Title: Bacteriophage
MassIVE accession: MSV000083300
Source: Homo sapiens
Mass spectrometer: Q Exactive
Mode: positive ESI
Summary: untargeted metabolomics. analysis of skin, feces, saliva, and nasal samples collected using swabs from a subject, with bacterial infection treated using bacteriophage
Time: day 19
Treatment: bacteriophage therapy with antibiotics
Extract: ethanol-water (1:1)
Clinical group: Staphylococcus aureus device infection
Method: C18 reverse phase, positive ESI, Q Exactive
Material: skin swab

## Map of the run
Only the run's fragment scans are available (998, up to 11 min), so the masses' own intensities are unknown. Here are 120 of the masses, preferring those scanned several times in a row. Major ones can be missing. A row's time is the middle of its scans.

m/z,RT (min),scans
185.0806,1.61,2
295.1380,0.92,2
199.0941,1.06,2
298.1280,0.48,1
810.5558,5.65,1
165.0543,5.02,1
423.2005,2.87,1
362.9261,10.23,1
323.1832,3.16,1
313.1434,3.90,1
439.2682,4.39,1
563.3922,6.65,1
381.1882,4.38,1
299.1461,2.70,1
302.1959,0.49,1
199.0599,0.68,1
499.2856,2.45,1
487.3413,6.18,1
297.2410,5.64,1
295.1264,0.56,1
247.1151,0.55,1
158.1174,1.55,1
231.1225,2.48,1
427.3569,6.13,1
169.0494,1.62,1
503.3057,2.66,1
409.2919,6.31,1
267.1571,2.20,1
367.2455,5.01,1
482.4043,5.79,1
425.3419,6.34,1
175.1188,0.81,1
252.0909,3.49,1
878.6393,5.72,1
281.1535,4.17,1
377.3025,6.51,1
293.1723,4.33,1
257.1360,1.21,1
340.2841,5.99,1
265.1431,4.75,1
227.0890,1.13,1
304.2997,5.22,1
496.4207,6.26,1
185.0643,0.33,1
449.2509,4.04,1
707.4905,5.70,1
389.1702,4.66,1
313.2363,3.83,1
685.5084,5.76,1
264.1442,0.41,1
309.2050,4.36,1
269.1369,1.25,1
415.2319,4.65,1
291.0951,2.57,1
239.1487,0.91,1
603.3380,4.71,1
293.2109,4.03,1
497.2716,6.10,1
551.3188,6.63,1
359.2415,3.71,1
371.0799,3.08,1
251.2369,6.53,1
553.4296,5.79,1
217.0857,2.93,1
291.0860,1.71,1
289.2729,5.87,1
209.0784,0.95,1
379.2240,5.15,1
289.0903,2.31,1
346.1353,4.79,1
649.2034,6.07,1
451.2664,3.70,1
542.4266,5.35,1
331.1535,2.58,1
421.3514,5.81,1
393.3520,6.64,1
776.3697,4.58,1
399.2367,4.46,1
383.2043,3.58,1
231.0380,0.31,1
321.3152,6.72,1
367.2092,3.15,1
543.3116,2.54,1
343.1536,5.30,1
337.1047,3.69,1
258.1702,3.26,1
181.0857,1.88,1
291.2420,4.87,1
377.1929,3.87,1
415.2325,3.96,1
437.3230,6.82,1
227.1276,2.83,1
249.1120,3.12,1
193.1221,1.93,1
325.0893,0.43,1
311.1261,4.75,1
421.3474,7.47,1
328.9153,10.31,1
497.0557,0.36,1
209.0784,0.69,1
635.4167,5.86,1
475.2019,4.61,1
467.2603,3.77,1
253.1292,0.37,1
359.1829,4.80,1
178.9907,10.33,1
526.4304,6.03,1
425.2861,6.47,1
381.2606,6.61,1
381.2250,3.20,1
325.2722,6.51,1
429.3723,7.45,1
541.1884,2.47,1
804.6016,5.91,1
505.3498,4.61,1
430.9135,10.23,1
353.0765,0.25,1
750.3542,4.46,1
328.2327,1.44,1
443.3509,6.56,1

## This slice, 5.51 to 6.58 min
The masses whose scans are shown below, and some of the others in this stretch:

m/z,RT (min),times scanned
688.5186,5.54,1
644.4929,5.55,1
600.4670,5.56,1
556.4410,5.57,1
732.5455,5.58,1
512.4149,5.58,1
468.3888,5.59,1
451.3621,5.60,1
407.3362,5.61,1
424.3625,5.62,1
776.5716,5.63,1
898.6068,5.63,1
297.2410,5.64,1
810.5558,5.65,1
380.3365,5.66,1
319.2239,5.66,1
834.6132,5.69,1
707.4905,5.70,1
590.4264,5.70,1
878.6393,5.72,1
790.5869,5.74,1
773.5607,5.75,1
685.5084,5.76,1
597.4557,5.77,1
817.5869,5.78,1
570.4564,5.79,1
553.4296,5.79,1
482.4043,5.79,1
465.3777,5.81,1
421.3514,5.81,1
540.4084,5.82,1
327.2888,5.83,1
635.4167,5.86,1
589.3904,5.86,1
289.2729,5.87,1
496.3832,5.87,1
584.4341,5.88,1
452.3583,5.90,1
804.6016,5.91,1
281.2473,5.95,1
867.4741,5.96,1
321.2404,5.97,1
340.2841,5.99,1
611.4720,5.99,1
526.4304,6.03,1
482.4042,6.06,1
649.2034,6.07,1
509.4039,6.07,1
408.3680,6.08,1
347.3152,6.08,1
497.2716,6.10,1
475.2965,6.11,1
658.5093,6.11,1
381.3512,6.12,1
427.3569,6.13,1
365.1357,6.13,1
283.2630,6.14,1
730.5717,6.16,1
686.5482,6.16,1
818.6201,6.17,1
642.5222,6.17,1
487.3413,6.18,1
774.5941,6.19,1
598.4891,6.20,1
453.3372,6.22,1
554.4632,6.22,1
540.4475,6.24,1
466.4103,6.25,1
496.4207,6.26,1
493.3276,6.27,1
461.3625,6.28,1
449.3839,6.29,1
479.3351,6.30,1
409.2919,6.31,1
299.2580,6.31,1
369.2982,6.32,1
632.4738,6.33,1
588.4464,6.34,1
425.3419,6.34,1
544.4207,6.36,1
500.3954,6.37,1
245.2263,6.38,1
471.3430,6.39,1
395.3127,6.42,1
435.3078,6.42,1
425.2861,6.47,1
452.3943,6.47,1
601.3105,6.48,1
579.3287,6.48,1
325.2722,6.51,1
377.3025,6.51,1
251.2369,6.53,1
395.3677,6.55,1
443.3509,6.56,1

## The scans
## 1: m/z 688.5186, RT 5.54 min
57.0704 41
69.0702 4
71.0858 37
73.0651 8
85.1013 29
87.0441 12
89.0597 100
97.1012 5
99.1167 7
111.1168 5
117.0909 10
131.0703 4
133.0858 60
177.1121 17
Tentatively CCCCCCCCCCCCOCCOCCOCCOCCOCCOCCOCCOCCOCCOCCOCCO or a related isomer (C34H70O12, [M+NH4]+). Class: Organooxygen compounds.
Peaks: 57.0704: C4H9+; 71.0858: C5H11+; 73.0651: C4H9O+; 85.1013: C6H13+; 87.0441: C4H7O2+; 89.0597: C4H9O2+; 97.1012: C7H13+; 99.1167: C7H15+; 111.1168: C8H15+; 117.0909: C6H13O2+; 133.0858: C6H13O3+; 177.1121: C8H17O4+

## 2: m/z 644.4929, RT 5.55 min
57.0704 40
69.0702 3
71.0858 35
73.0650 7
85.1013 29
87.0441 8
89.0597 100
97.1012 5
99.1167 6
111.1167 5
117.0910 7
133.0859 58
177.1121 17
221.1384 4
Tentatively CCCCCCCCCCCCOCCOCCOCCOCCOCCOCCOCCOCCOCCOCCO or a related isomer (C32H66O11, [M+NH4]+).
Peaks: 57.0704: C4H9+; 71.0858: C5H11+; 73.0650: C4H9O+; 85.1013: C6H13+; 87.0441: C4H7O2+; 89.0597: C4H9O2+; 97.1012: C7H13+; 99.1167: C7H15+; 111.1167: C8H15+; 117.0910: C6H13O2+; 133.0859: C6H13O3+; 177.1121: C8H17O4+

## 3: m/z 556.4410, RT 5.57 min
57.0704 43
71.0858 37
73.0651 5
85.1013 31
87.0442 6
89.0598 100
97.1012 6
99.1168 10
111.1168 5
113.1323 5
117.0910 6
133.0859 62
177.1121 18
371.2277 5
Likely Octaethylene glycol monododecyl ether, CCCCCCCCCCCCOCCOCCOCCOCCOCCOCCOCCOCCO or a close isomer (C28H58O9, [M+NH4]+).
Peaks: 57.0704: C4H9+; 71.0858: C5H11+; 73.0651: C4H9O+; 85.1013: C6H13+; 87.0442: C4H7O2+; 89.0598: C4H9O2+; 97.1012: C7H13+; 99.1168: C7H15+; 111.1168: C8H15+; 113.1323: C8H17+; 117.0910: C6H13O2+; 133.0859: C6H13O3+; 177.1121: C8H17O4+; 371.2277: C16H35O9+

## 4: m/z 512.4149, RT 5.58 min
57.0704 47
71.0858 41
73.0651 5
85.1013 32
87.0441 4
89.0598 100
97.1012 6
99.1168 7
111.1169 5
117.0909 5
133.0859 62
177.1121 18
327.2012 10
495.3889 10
Tentatively Dodecylheptaglycol, CCCCCCCCCCCCOCCOCCOCCOCCOCCOCCOCCO or a related isomer (C26H54O8, [M+NH4]+).
Peaks: 57.0704: C4H9+; 71.0858: C5H11+; 73.0651: C4H9O+; 85.1013: C6H13+; 87.0441: C4H7O2+; 89.0598: C4H9O2+; 97.1012: C7H13+; 99.1168: C7H15+; 111.1169: C8H15+; 117.0909: C6H13O2+; 133.0859: C6H13O3+; 177.1121: C8H17O4+; 327.2012: C14H31O8+; 495.3889: C26H55O8+

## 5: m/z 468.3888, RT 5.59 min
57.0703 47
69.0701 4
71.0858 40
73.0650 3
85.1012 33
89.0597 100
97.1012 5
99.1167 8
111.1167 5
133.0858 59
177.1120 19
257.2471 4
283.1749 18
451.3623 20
Tentatively Hexaethylene glycol monododecyl ether, CCCCCCCCCCCCOCCOCCOCCOCCOCCOCCO or a related isomer (C24H50O7, [M+NH4]+).
Peaks: 57.0703: C4H9+; 71.0858: C5H11+; 85.1012: C6H13+; 97.1012: C7H13+; 99.1167: C7H15+; 111.1167: C8H15+; 283.1749: C12H27O7+; 451.3623: C24H51O7+

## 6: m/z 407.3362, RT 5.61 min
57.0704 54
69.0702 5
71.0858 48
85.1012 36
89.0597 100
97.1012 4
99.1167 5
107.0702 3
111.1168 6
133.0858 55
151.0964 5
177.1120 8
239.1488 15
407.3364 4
Level 2: Laureth-5 | C22H46O6 | [M+H]+ | C(CCCCCC)CCCCCOCCOCCOCCOCCOCCO Chain isomers are possible.
Peaks: 57.0704: C4H9+; 69.0702: C5H9+; 71.0858: C5H11+; 85.1012: C6H13+; 97.1012: C7H13+; 99.1167: C7H15+; 111.1168: C8H15+; 151.0964: C6H15O4+; 239.1488: C10H23O6+; 407.3364: C22H47O6+ precursor

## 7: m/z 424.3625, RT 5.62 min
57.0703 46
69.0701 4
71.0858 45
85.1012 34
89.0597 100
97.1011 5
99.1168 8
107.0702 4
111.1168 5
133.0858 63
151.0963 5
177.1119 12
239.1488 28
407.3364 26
Elutes with scan 6, and together they fit one molecule, C22H46O6, as [M+H]+ there and [M+NH4]+ here. Tentatively Laureth-5, CCCCCCCCCCCCOCCOCCOCCOCCOCCO or a related isomer (C22H46O6, [M+NH4]+). Class: Organooxygen compounds.
Peaks: 57.0703: C4H9+; 69.0701: C5H9+; 71.0858: C5H11+; 85.1012: C6H13+; 97.1011: C7H13+; 99.1168: C7H15+; 111.1168: C8H15+; 151.0963: C6H15O4+; 239.1488: C10H23O6+; 407.3364: C22H47O6+

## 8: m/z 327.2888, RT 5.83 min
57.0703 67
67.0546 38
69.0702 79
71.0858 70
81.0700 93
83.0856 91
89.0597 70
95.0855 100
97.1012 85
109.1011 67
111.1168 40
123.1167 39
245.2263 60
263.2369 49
Likely formula C20H38O3 ([M+H]+, ion C20H39O3+).
Structure candidates for C20H38O3 [M+H]+, most likely first: ethyl 8-(3-octyloxiran-2-yl)octanoate, CCCCCCCCC1OC1CCCCCCCC(=O)OCC, p=14%; none of these, p=86%
Peaks: 57.0703: C4H9+; 67.0546: C5H7+; 69.0702: C5H9+; 71.0858: C5H11+; 81.0700: C6H9+; 83.0856: C6H11+; 95.0855: C7H11+; 97.1012: C7H13+; 109.1011: C8H13+; 111.1168: C8H15+; 123.1167: C9H15+; 245.2263: C18H29+; 263.2369: C18H31O+

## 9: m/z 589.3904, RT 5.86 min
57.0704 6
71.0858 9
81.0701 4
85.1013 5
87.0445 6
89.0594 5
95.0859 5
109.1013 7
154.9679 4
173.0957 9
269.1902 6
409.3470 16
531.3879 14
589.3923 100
Likely formula C29H58O10 ([M+Na]+, ion C29H58NaO10+). This ion alone may not settle the call.
Peaks: 57.0704: C4H9+; 71.0858: C5H11+; 81.0701: C6H9+; 85.1013: C6H13+; 87.0445: C4H7O2+; 89.0594: C4H9O2+; 95.0859: C7H11+; 109.1013: C8H13+; 173.0957: C12H13O+; 269.1902: C19H25O+; 589.3923: C29H58NaO10+ precursor

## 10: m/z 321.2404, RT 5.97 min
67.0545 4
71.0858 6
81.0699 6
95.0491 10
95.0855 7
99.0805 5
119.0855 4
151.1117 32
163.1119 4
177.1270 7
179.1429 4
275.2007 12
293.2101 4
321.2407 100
Likely formula C20H32O3 ([M+H]+, ion C20H33O3+).
Peaks: 67.0545: C5H7+; 71.0858: C5H11+; 81.0699: C6H9+; 95.0491: C6H7O+; 95.0855: C7H11+; 99.0805: C6H11O+; 119.0855: C9H11+; 151.1117: C10H15O+; 163.1119: C11H15O+; 177.1270: C12H17O+; 179.1429: C12H19O+; 275.2007: C18H27O2+; 293.2101: C18H29O3+; 321.2407: C20H33O3+ precursor

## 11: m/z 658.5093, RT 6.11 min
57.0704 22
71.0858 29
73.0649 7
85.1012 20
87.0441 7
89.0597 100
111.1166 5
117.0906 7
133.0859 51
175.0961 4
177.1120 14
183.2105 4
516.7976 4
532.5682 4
Tentatively C13-Alcohol-10-ethoxylate, CCCCCCCCCCCCCOCCOCCOCCOCCOCCOCCOCCOCCOCCOCCO or a related isomer (C33H68O11, [M+NH4]+).
Structure candidates for C33H68O11 [M+NH4]+, most likely first: C13-Alcohol-10-ethoxylate, CCCCCCCCCCCCCOCCOCCOCCOCCOCCOCCOCCOCCOCCOCCO, p=38%; CC(C)CCCCCCCCCCOCCOCCOCCOCCOCCOCCOCCOCCOCCOCCO, p=4%; none of these, p=58%
Peaks: 57.0704: C4H9+; 71.0858: C5H11+; 73.0649: C4H9O+; 85.1012: C6H13+; 87.0441: C4H7O2+; 89.0597: C4H9O2+; 111.1166: C8H15+; 117.0906: C6H13O2+; 133.0859: C6H13O3+; 177.1120: C8H17O4+

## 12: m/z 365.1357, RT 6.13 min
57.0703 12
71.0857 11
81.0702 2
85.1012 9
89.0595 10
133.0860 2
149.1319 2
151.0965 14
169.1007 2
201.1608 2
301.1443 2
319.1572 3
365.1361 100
Best ion formula, uncertain: C20H22NaO5+.
Peaks: 57.0703: C4H9+; 71.0857: C5H11+; 81.0702: C6H9+; 85.1012: C6H13+; 149.1319: C11H17+; 151.0965: C6H15O4+; 169.1007: C13H13+; 301.1443: C18H21O4+; 365.1361: C20H22NaO5+ precursor

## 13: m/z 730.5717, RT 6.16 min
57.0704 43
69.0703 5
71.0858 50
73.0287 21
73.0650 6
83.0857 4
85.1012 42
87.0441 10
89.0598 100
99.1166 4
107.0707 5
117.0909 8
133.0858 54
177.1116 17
Low-mass fragments fit 133.0858 C6H13O3+, 117.0909 C6H13O2+, 89.0598 C4H9O2+, 87.0441 C4H7O2+, 85.1012 C6H13+, 73.0650 C4H9O+, 73.0287 C3H5O2+, 71.0858 C5H11+, 69.0703 C5H9+, 57.0704 C4H9+. No confident formula. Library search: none.

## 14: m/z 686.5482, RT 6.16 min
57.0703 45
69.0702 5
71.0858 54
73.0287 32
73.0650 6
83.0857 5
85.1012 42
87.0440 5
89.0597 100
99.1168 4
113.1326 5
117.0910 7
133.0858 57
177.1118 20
Low-mass fragments fit 133.0858 C6H13O3+, 117.0910 C6H13O2+, 89.0597 C4H9O2+, 87.0440 C4H7O2+, 85.1012 C6H13+, 83.0857 C6H11+, 73.0650 C4H9O+, 73.0287 C3H5O2+, 71.0858 C5H11+, 57.0703 C4H9+. No confident formula. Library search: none.

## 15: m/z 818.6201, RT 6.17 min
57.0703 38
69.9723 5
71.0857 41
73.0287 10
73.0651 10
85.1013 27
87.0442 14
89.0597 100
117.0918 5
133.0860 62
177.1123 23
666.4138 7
Tentatively CCCCCCCCCCCCCCCOCCOCCOCCOCCOCCOCCOCCOCCOCCOCCOCCOCCOCCO or a related isomer (C41H84O14, [M+NH4]+).
Peaks: 57.0703: C4H9+; 71.0857: C5H11+; 73.0287: C3H5O2+; 73.0651: C4H9O+; 85.1013: C6H13+; 87.0442: C4H7O2+; 89.0597: C4H9O2+; 117.0918: C6H13O2+; 133.0860: C6H13O3+; 177.1123: C8H17O4+

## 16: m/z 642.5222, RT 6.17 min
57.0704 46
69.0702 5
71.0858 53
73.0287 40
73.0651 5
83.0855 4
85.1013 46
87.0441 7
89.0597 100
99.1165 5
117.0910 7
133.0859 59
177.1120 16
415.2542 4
Low-mass fragments fit 133.0859 C6H13O3+, 117.0910 C6H13O2+, 89.0597 C4H9O2+, 87.0441 C4H7O2+, 85.1013 C6H13+, 73.0651 C4H9O+, 73.0287 C3H5O2+, 71.0858 C5H11+, 57.0704 C4H9+. No confident formula. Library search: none.

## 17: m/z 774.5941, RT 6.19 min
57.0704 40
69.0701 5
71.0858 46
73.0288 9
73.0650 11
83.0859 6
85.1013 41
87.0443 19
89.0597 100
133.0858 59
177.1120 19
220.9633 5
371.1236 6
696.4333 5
Likely formula C39H80O13 ([M+NH4]+, ion C39H84NO13+).
Structure candidates for C39H80O13 [M+NH4]+, most likely first: CCCCCCCCCCCCCCCOCCOCCOCCOCCOCCOCCOCCOCCOCCOCCOCCOCCO, p=8%; CCCCCCCCCCCCCOCC(C)OCC(C)OCCOCCOCCOCCOCCOCCOCCOCCOCCOCCO (in silico), p=3%; CCCCCCCCCCCCOCC(C)OCC(C)OCC(C)OCCOCCOCCOCCOCCOCCOCCOCCOCCO (in silico), p=3%; none of these, p=86%
Peaks: 57.0704: C4H9+; 69.0701: C5H9+; 71.0858: C5H11+; 73.0288: C3H5O2+; 73.0650: C4H9O+; 83.0859: C6H11+; 85.1013: C6H13+; 87.0443: C4H7O2+; 89.0597: C4H9O2+; 133.0858: C6H13O3+; 177.1120: C8H17O4+

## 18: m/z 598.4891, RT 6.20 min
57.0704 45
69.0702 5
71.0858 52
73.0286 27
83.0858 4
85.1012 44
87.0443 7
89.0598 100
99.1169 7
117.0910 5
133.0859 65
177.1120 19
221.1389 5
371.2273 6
Tentatively CCCCCCCCCCCCCCCOCCOCCOCCOCCOCCOCCOCCOCCO or a related isomer (C31H64O9, [M+NH4]+).
Peaks: 57.0704: C4H9+; 69.0702: C5H9+; 71.0858: C5H11+; 73.0286: C3H5O2+; 83.0858: C6H11+; 85.1012: C6H13+; 87.0443: C4H7O2+; 99.1169: C7H15+; 117.0910: C6H13O2+; 371.2273: C16H35O9+

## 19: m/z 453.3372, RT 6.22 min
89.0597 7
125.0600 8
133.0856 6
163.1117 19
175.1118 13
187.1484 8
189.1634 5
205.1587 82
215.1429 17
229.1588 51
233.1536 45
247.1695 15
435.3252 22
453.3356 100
Composition C30H45O3+; not identified further. A better scan would help confirm this.
Peaks: 125.0600: C7H9O2+; 163.1117: C11H15O+; 175.1118: C12H15O+; 187.1484: C14H19+; 189.1634: C14H21+; 205.1587: C14H21O+; 215.1429: C15H19O+; 229.1588: C16H21O+; 233.1536: C15H21O2+; 247.1695: C16H23O2+; 435.3252: C30H43O2+; 453.3356: C30H45O3+ precursor

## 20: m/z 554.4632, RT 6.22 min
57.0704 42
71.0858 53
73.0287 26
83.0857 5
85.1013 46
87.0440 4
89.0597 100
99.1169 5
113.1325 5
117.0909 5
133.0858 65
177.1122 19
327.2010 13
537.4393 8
Tentatively CCCCCCCCCCCCCCCOCCOCCOCCOCCOCCOCCOCCO or a related isomer (C29H60O8, [M+NH4]+).
Peaks: 57.0704: C4H9+; 71.0858: C5H11+; 73.0287: C3H5O2+; 83.0857: C6H11+; 85.1013: C6H13+; 87.0440: C4H7O2+; 99.1169: C7H15+; 113.1325: C8H17+; 117.0909: C6H13O2+; 327.2010: C14H31O8+

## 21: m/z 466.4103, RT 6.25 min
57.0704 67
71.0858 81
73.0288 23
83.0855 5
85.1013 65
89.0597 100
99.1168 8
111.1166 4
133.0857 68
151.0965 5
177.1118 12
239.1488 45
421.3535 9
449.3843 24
Tentatively CCCCCCCCCCCCCCCOCCOCCOCCOCCOCCO or a related isomer (C25H52O6, [M+NH4]+). Class: Organooxygen compounds.
Peaks: 57.0704: C4H9+; 71.0858: C5H11+; 73.0288: C3H5O2+; 83.0855: C6H11+; 85.1013: C6H13+; 99.1168: C7H15+; 151.0965: C6H15O4+; 239.1488: C10H23O6+; 421.3535: C23H49O6+; 449.3843: C25H53O6+

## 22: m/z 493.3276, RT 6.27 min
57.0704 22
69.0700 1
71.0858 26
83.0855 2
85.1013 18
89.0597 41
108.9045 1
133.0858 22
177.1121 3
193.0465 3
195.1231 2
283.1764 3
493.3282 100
Best ion formula, uncertain: C30H46NaO4+. This ion alone may not settle the call.
Peaks: 57.0704: C4H9+; 71.0858: C5H11+; 83.0855: C6H11+; 85.1013: C6H13+; 193.0465: C8H10NaO4+; 493.3282: C30H46NaO4+ precursor

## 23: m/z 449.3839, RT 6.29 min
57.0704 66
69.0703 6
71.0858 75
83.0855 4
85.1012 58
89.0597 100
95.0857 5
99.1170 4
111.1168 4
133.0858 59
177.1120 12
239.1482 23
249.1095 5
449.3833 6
Appears at about the same time as scan 21, and together they fit one molecule, C25H52O6, as [M+NH4]+ there and [M+H]+ here. Tentatively CCCCCCCCCCCCCCCOCCOCCOCCOCCOCCO or a related isomer (C25H52O6, [M+H]+).
Peaks: 57.0704: C4H9+; 69.0703: C5H9+; 71.0858: C5H11+; 83.0855: C6H11+; 85.1012: C6H13+; 95.0857: C7H11+; 99.1170: C7H15+; 111.1168: C8H15+; 239.1482: C10H23O6+; 449.3833: C25H53O6+ precursor

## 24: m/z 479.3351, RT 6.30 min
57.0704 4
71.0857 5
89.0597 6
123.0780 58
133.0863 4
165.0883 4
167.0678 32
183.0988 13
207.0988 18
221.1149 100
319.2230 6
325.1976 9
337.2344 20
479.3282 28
Best ion formula, uncertain: C26H48NaO6+. A better scan would help confirm this.
Peaks: 71.0857: C5H11+; 123.0780: C6H12NaO+; 167.0678: C7H12NaO3+; 183.0988: C8H16NaO3+; 207.0988: C10H16NaO3+; 221.1149: C11H18NaO3+; 325.1976: C16H30NaO5+; 337.2344: C18H34NaO4+

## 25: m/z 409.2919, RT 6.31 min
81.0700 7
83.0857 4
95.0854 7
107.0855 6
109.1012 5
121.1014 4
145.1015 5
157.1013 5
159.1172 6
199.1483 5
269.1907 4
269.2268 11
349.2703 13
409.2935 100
Mass differences fit C2H4O2 to 349.2703. Low-mass fragments fit 159.1172 C12H15+, 157.1013 C12H13+, 145.1015 C11H13+, 121.1014 C9H13+, 109.1012 C8H13+, 107.0855 C8H11+, 95.0854 C7H11+, 83.0857 C6H11+, 81.0700 C6H9+. Formula candidates: C22H42NaO5+ 0.12. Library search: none.

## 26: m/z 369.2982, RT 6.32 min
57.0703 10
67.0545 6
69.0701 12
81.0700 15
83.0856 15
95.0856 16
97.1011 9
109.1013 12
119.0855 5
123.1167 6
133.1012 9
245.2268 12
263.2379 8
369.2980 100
Low-mass fragments fit 133.1012 C10H13+, 123.1167 C9H15+, 119.0855 C9H11+, 109.1013 C8H13+, 97.1011 C7H13+, 95.0856 C7H11+, 83.0856 C6H11+, 81.0700 C6H9+, 69.0701 C5H9+, 67.0545 C5H7+, 57.0703 C4H9+. No confident formula. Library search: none.

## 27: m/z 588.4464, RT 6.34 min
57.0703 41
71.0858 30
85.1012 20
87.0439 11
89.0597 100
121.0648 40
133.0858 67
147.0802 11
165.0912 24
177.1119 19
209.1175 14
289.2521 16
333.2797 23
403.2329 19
Tentatively CCCCCCCCCCCCc1ccc(OCCOCCOCCOCCOCCOCCOCCO)cc1 or a related isomer (C32H58O8, [M+NH4]+).
Structure candidates for C32H58O8 [M+NH4]+, most likely first: CCCCCCCCCCCCc1ccc(OCCOCCOCCOCCOCCOCCOCCO)cc1, p=9%; CCCCCCCCCCC(C)c1ccc(OCCOCCOCCOCCOCCOCCOCCO)cc1 (in silico), p=3%; none of these, p=88%
Peaks: 57.0703: C4H9+; 71.0858: C5H11+; 85.1012: C6H13+; 87.0439: C4H7O2+; 121.0648: C8H9O+; 147.0802: C10H11O+; 165.0912: C10H13O2+; 209.1175: C12H17O3+; 289.2521: C20H33O+; 403.2329: C20H35O8+

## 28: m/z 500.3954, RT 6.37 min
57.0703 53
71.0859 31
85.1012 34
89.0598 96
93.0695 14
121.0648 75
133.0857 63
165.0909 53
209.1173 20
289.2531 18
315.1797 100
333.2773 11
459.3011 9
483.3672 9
Tentatively CCCCCCCCCCCCc1ccc(OCCOCCOCCOCCOCCO)cc1 or a related isomer (C28H50O6, [M+NH4]+). Class: Benzene and substituted derivatives.
Structure candidates for C28H50O6 [M+NH4]+, most likely first: CCCCCCCCCCCCc1ccc(OCCOCCOCCOCCOCCO)cc1, p=17%; CCCCCCCCCC(C)(C)c1ccc(OCCOCCOCCOCCOCCO)cc1 (in silico), p=5%; none of these, p=78%
Peaks: 57.0703: C4H9+; 71.0859: C5H11+; 85.1012: C6H13+; 93.0695: C7H9+; 121.0648: C8H9O+; 165.0909: C10H13O2+; 209.1173: C12H17O3+; 315.1797: C16H27O6+; 483.3672: C28H51O6+

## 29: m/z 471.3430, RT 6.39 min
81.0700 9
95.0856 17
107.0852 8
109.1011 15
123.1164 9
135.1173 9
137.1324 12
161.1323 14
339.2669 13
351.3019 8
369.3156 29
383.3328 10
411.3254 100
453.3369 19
Best ion formula, uncertain: C28H48NaO4+. A better scan would help confirm this.
Structure candidates for C28H48O4 [M+Na]+, most likely first: Typhasterol, CC(C)C(C)C(O)C(O)C(C)C1CCC2C3CC(=O)C4CC(O)CCC4(C)C3CCC12C, p=15%; none of these, p=85%
Peaks: 81.0700: C6H9+; 95.0856: C7H11+; 107.0852: C8H11+; 109.1011: C8H13+; 123.1164: C9H15+; 135.1173: C10H15+; 137.1324: C10H17+; 161.1323: C12H17+; 369.3156: C26H41O+; 411.3254: C28H43O2+

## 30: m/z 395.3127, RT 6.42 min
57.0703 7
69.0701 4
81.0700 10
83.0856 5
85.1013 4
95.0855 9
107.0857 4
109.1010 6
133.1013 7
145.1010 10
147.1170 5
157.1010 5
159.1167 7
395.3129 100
Low-mass fragments fit 159.1167 C12H15+, 157.1010 C12H13+, 147.1170 C11H15+, 145.1010 C11H13+, 133.1013 C10H13+, 109.1010 C8H13+, 107.0857 C8H11+, 95.0855 C7H11+, 85.1013 C6H13+, 83.0856 C6H11+, 81.0700 C6H9+, 69.0701 C5H9+, 57.0703 C4H9+. Formula candidates: C22H44NaO4+ 0.11. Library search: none.

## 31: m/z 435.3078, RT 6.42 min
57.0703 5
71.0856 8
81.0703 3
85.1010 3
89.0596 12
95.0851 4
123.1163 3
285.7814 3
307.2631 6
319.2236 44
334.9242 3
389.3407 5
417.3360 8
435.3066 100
Best ion formula, uncertain: C24H44NaO5+. A better scan would help confirm this.
Structure candidates for C24H44O5 [M+Na]+, most likely first: CCCCCC=CCC=CCCCCCCCC(=O)OCCOCCOCCO, p=19%; none of these, p=81%
Peaks: 57.0703: C4H9+; 71.0856: C5H11+; 81.0703: C6H9+; 85.1010: C6H13+; 95.0851: C7H11+; 123.1163: C9H15+; 307.2631: C20H35O2+; 319.2236: C18H32NaO3+; 435.3066: C24H44NaO5+ precursor

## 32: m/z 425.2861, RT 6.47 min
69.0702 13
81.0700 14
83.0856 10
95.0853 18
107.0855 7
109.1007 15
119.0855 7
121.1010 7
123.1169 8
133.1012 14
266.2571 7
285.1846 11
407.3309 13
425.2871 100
Low-mass fragments fit 133.1012 C10H13+, 123.1169 C9H15+, 121.1010 C9H13+, 119.0855 C9H11+, 109.1007 C8H13+, 107.0855 C8H11+, 95.0853 C7H11+, 83.0856 C6H11+, 81.0700 C6H9+, 69.0702 C5H9+. No confident formula. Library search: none.

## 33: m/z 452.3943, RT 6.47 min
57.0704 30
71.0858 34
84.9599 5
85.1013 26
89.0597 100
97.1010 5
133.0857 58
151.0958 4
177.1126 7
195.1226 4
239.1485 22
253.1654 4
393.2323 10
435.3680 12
Tentatively CCCCCCCCCCCCCCOCCOCCOCCOCCOCCO or a related isomer (C24H50O6, [M+NH4]+).
Peaks: 57.0704: C4H9+; 71.0858: C5H11+; 85.1013: C6H13+; 97.1010: C7H13+; 151.0958: C6H15O4+; 195.1226: C8H19O5+; 239.1485: C10H23O6+; 253.1654: C11H25O6+; 435.3680: C24H51O6+

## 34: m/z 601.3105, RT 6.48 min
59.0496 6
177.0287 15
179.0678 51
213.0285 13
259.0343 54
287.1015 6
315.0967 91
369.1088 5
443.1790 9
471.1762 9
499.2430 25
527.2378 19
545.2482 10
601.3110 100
Likely formula C28H51O10P ([M+Na]+, ion C28H51NaO10P+).
Peaks: 59.0496: C3H7O+; 177.0287: C4H11NaO4P+; 179.0678: C8H12NaO3+; 213.0285: C7H11NaO4P+; 259.0343: C8H13NaO6P+; 287.1015: C11H21NaO5P+; 315.0967: C12H21NaO6P+; 443.1790: C19H33NaO8P+; 471.1762: C20H33NaO9P+; 499.2430: C23H41NaO8P+; 527.2378: C24H41NaO9P+; 545.2482: C24H43NaO10P+; 601.3110: C28H51NaO10P+ precursor

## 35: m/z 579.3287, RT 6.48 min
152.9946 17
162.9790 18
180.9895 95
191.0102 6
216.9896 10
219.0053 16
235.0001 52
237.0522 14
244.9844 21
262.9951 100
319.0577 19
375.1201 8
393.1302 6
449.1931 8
Comes out with scan 34, and together they fit one molecule, C28H51O10P, as [M+Na]+ there and [M+H]+ here. So this ion is probably C28H52O10P+.
Structure candidates for C28H51O10P [M+H]+, most likely first: CCCCOC(=O)CC(C(=O)OCCCC)P(=O)(OCCCC)C(CC(=O)OCCCC)C(=O)OCCCC (in silico), p=18%; none of these, p=82%
Peaks: 152.9946: C3H6O5P+; 162.9790: C4H4O5P+; 180.9895: C4H6O6P+; 191.0102: C6H8O5P+; 216.9896: C7H6O6P+; 219.0053: C7H8O6P+; 235.0001: C7H8O7P+; 237.0522: C8H14O6P+; 244.9844: C8H6O7P+; 262.9951: C8H8O8P+; 393.1302: C16H26O9P+; 449.1931: C20H34O9P+

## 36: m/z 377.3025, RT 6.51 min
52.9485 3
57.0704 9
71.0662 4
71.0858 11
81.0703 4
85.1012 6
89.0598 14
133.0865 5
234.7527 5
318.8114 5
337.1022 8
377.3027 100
Likely formula C22H42O3 ([M+Na]+, ion C22H42NaO3+). This ion alone may not settle the call.
Peaks: 57.0704: C4H9+; 71.0858: C5H11+; 81.0703: C6H9+; 85.1012: C6H13+; 377.3027: C22H42NaO3+ precursor

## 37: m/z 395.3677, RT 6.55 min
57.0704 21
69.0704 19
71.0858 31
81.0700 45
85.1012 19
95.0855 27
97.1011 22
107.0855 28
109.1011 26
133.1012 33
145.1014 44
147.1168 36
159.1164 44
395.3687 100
Likely formula C29H50O2 ([M+H-2H2O]+, ion C29H47+).
Peaks: 57.0704: C4H9+; 69.0704: C5H9+; 71.0858: C5H11+; 81.0700: C6H9+; 85.1012: C6H13+; 95.0855: C7H11+; 97.1011: C7H13+; 107.0855: C8H11+; 109.1011: C8H13+; 133.1012: C10H13+; 145.1014: C11H13+; 147.1168: C11H15+; 159.1164: C12H15+; 395.3687: C29H47+ precursor

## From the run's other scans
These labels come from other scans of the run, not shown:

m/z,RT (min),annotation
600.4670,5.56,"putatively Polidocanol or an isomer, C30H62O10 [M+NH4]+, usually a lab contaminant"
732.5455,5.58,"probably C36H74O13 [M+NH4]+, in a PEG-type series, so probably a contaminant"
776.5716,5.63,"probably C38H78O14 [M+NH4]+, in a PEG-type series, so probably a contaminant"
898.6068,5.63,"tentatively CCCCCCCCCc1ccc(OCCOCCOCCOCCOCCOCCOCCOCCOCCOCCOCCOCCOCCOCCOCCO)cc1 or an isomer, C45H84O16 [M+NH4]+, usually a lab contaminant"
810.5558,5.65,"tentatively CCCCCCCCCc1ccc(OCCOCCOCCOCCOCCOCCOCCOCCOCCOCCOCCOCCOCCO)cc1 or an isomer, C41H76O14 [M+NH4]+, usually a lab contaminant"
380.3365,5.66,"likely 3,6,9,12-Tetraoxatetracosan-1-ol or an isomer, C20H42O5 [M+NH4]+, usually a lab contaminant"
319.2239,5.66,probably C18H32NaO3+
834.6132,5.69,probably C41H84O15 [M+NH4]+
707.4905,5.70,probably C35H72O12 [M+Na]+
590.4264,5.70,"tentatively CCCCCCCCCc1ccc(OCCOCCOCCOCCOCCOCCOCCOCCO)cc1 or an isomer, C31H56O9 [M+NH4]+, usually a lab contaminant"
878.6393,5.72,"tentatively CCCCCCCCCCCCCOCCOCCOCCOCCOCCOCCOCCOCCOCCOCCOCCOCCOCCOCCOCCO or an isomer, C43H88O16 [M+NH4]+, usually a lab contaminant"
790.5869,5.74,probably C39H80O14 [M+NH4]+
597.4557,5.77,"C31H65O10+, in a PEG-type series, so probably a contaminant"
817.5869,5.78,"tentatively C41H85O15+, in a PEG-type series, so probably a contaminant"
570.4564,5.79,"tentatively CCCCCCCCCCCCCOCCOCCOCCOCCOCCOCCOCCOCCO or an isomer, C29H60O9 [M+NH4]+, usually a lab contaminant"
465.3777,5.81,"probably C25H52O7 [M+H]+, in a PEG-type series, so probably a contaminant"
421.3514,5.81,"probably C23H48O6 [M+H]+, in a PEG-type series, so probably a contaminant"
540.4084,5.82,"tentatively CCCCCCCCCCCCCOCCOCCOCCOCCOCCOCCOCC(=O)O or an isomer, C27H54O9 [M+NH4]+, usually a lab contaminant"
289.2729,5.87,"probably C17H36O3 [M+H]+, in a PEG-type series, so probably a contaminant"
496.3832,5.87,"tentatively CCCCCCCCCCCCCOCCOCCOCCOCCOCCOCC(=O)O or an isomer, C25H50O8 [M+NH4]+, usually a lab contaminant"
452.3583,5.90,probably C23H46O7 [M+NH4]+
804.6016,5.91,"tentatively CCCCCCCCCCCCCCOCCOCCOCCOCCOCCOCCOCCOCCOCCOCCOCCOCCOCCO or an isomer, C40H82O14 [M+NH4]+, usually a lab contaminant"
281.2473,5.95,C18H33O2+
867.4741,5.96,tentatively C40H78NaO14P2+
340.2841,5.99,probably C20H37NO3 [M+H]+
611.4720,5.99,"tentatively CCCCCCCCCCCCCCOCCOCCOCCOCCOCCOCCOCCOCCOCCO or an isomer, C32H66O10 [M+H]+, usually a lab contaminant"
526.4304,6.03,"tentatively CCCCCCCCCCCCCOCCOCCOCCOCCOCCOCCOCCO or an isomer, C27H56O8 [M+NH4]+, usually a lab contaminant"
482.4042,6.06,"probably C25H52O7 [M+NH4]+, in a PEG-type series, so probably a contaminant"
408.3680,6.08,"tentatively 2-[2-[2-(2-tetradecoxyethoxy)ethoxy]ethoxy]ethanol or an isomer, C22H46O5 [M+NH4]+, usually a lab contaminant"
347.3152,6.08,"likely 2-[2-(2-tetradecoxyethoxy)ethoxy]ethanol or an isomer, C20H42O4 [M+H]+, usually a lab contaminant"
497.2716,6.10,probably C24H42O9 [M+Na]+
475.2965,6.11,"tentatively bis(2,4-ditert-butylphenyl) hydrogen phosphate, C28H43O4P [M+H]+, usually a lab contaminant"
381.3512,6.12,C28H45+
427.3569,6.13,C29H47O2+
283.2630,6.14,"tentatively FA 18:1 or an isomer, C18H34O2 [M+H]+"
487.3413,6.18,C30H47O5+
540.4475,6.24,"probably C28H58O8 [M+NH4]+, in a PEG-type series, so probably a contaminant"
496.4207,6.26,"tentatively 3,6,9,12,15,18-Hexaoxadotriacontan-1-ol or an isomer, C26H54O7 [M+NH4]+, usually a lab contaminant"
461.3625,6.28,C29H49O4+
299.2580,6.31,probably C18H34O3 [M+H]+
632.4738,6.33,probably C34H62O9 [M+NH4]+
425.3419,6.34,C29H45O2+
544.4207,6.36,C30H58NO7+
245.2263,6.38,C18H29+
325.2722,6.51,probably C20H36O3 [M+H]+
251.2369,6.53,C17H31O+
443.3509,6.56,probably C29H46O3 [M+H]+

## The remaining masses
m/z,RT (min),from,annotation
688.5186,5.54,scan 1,"tentatively CCCCCCCCCCCCOCCOCCOCCOCCOCCOCCOCCOCCOCCOCCOCCO or an isomer, C34H70O12 [M+NH4]+, usually a lab contaminant"
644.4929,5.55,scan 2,"tentatively CCCCCCCCCCCCOCCOCCOCCOCCOCCOCCOCCOCCOCCOCCO or an isomer, C32H66O11 [M+NH4]+, usually a lab contaminant"
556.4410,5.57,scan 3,"likely Octaethylene glycol monododecyl ether or an isomer, C28H58O9 [M+NH4]+, usually a lab contaminant"
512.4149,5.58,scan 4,"tentatively Dodecylheptaglycol or an isomer, C26H54O8 [M+NH4]+, usually a lab contaminant"
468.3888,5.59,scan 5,"tentatively Hexaethylene glycol monododecyl ether or an isomer, C24H50O7 [M+NH4]+, usually a lab contaminant"
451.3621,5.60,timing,"probably [M+H]+ of the molecule that gives 468.3888 (tentatively Hexaethylene glycol monododecyl ether or an isomer), usually a lab contaminant"
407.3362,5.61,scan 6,"putatively Laureth-5 or an isomer, C22H46O6 [M+H]+, usually a lab contaminant"
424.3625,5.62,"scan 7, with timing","probably [M+NH4]+ of the molecule that gives 407.3362 (putatively Laureth-5 or an isomer), usually a lab contaminant"
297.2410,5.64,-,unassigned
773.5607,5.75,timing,probably [M+H]+ of the molecule that gives 790.5869 (C39H80O14)
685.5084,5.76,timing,probably [M+H]+ of the molecule that gives 707.4905 (C35H72O12)
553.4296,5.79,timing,"probably [M+H]+ of the molecule that gives 570.4564 (tentatively CCCCCCCCCCCCCOCCOCCOCCOCCOCCOCCOCCOCCO or an isomer), usually a lab contaminant"
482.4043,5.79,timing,"probably [M+NH4]+ of the molecule that gives 465.3777 (C25H52O7), in a PEG-type series, so probably a contaminant"
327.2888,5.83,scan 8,probably C20H38O3 [M+H]+
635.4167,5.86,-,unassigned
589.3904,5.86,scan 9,probably C29H58O10 [M+Na]+
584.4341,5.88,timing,probably [M+NH4]+ of the molecule that gives 589.3904 (C29H58O10)
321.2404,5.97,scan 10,probably C20H32O3 [M+H]+
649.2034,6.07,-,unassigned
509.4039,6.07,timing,"probably [M+H]+ of the molecule that gives 526.4304 (tentatively CCCCCCCCCCCCCOCCOCCOCCOCCOCCOCCOCCO or an isomer), usually a lab contaminant"
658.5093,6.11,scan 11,"tentatively C13-Alcohol-10-ethoxylate or an isomer, C33H68O11 [M+NH4]+, usually a lab contaminant"
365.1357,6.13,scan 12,tentatively C20H22NaO5+
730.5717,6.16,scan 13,unassigned
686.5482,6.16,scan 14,unassigned
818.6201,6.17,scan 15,"tentatively CCCCCCCCCCCCCCCOCCOCCOCCOCCOCCOCCOCCOCCOCCOCCOCCOCCOCCO or an isomer, C41H84O14 [M+NH4]+, usually a lab contaminant"
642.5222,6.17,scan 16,unassigned
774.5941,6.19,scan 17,probably C39H80O13 [M+NH4]+
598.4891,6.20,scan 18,"tentatively CCCCCCCCCCCCCCCOCCOCCOCCOCCOCCOCCOCCOCCO or an isomer, C31H64O9 [M+NH4]+, usually a lab contaminant"
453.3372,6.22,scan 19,probably C30H45O3+
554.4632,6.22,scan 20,"tentatively CCCCCCCCCCCCCCCOCCOCCOCCOCCOCCOCCOCCO or an isomer, C29H60O8 [M+NH4]+, usually a lab contaminant"
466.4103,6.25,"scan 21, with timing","probably [M+NH4]+ of the molecule that gives 449.3839 (tentatively CCCCCCCCCCCCCCCOCCOCCOCCOCCOCCO or an isomer), usually a lab contaminant"
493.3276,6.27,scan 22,tentatively C30H46NaO4+
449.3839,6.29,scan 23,"tentatively CCCCCCCCCCCCCCCOCCOCCOCCOCCOCCO or an isomer, C25H52O6 [M+H]+, usually a lab contaminant"
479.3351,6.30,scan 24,tentatively C26H48NaO6+
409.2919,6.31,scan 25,unassigned
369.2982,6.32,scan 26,unassigned
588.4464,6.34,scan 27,"tentatively CCCCCCCCCCCCc1ccc(OCCOCCOCCOCCOCCOCCOCCO)cc1 or an isomer, C32H58O8 [M+NH4]+, usually a lab contaminant"
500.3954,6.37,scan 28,"tentatively CCCCCCCCCCCCc1ccc(OCCOCCOCCOCCOCCO)cc1 or an isomer, C28H50O6 [M+NH4]+, usually a lab contaminant"
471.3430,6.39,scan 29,tentatively C28H48NaO4+
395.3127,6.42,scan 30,unassigned
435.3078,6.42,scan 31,tentatively C24H44NaO5+
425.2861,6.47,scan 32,unassigned
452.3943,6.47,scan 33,"tentatively CCCCCCCCCCCCCCOCCOCCOCCOCCOCCO or an isomer, C24H50O6 [M+NH4]+, usually a lab contaminant"
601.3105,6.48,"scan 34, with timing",probably [M+Na]+ of the molecule that gives 579.3287 (C28H51O10P)
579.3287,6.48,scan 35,probably C28H51O10P [M+H]+
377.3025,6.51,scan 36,probably C22H42O3 [M+Na]+
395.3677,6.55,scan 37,probably C29H50O2 [M+H-2H2O]+

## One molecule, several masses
- At 5.59 min, 2 masses probably come from one molecule, tentatively Hexaethylene glycol monododecyl ether or an isomer (C24H50O7), usually a lab contaminant: 468.3888 [M+NH4]+ and 451.3621 [M+H]+.
- At 5.61 min, 2 masses probably come from one molecule, putatively Laureth-5 or an isomer (C22H46O6), usually a lab contaminant: 407.3362 [M+H]+ and 424.3625 [M+NH4]+.
- At 5.70 min, 2 masses probably come from one molecule, C35H72O12: 707.4905 [M+Na]+ and 685.5084 [M+H]+.
- At 5.74 min, 2 masses probably come from one molecule, C39H80O14: 790.5869 [M+NH4]+ and 773.5607 [M+H]+.
- At 5.79 min, 2 masses probably come from one molecule, tentatively CCCCCCCCCCCCCOCCOCCOCCOCCOCCOCCOCCOCCO or an isomer (C29H60O9), usually a lab contaminant: 570.4564 [M+NH4]+ and 553.4296 [M+H]+.
- At 5.81 min, 2 masses probably come from one molecule, C25H52O7, in a PEG-type series, so probably a contaminant: 465.3777 [M+H]+ and 482.4043 [M+NH4]+.
- At 5.86 min, 2 masses probably come from one molecule, C29H58O10: 589.3904 [M+Na]+ and 584.4341 [M+NH4]+.
- At 6.03 min, 2 masses probably come from one molecule, tentatively CCCCCCCCCCCCCOCCOCCOCCOCCOCCOCCOCCO or an isomer (C27H56O8), usually a lab contaminant: 526.4304 [M+NH4]+ and 509.4039 [M+H]+.
- At 6.29 min, 2 masses probably come from one molecule, tentatively CCCCCCCCCCCCCCCOCCOCCOCCOCCOCCO or an isomer (C25H52O6), usually a lab contaminant: 449.3839 [M+H]+ and 466.4103 [M+NH4]+.
- At 6.48 min, 2 masses probably come from one molecule, C28H51O10P: 579.3287 [M+H]+ and 601.3105 [M+Na]+.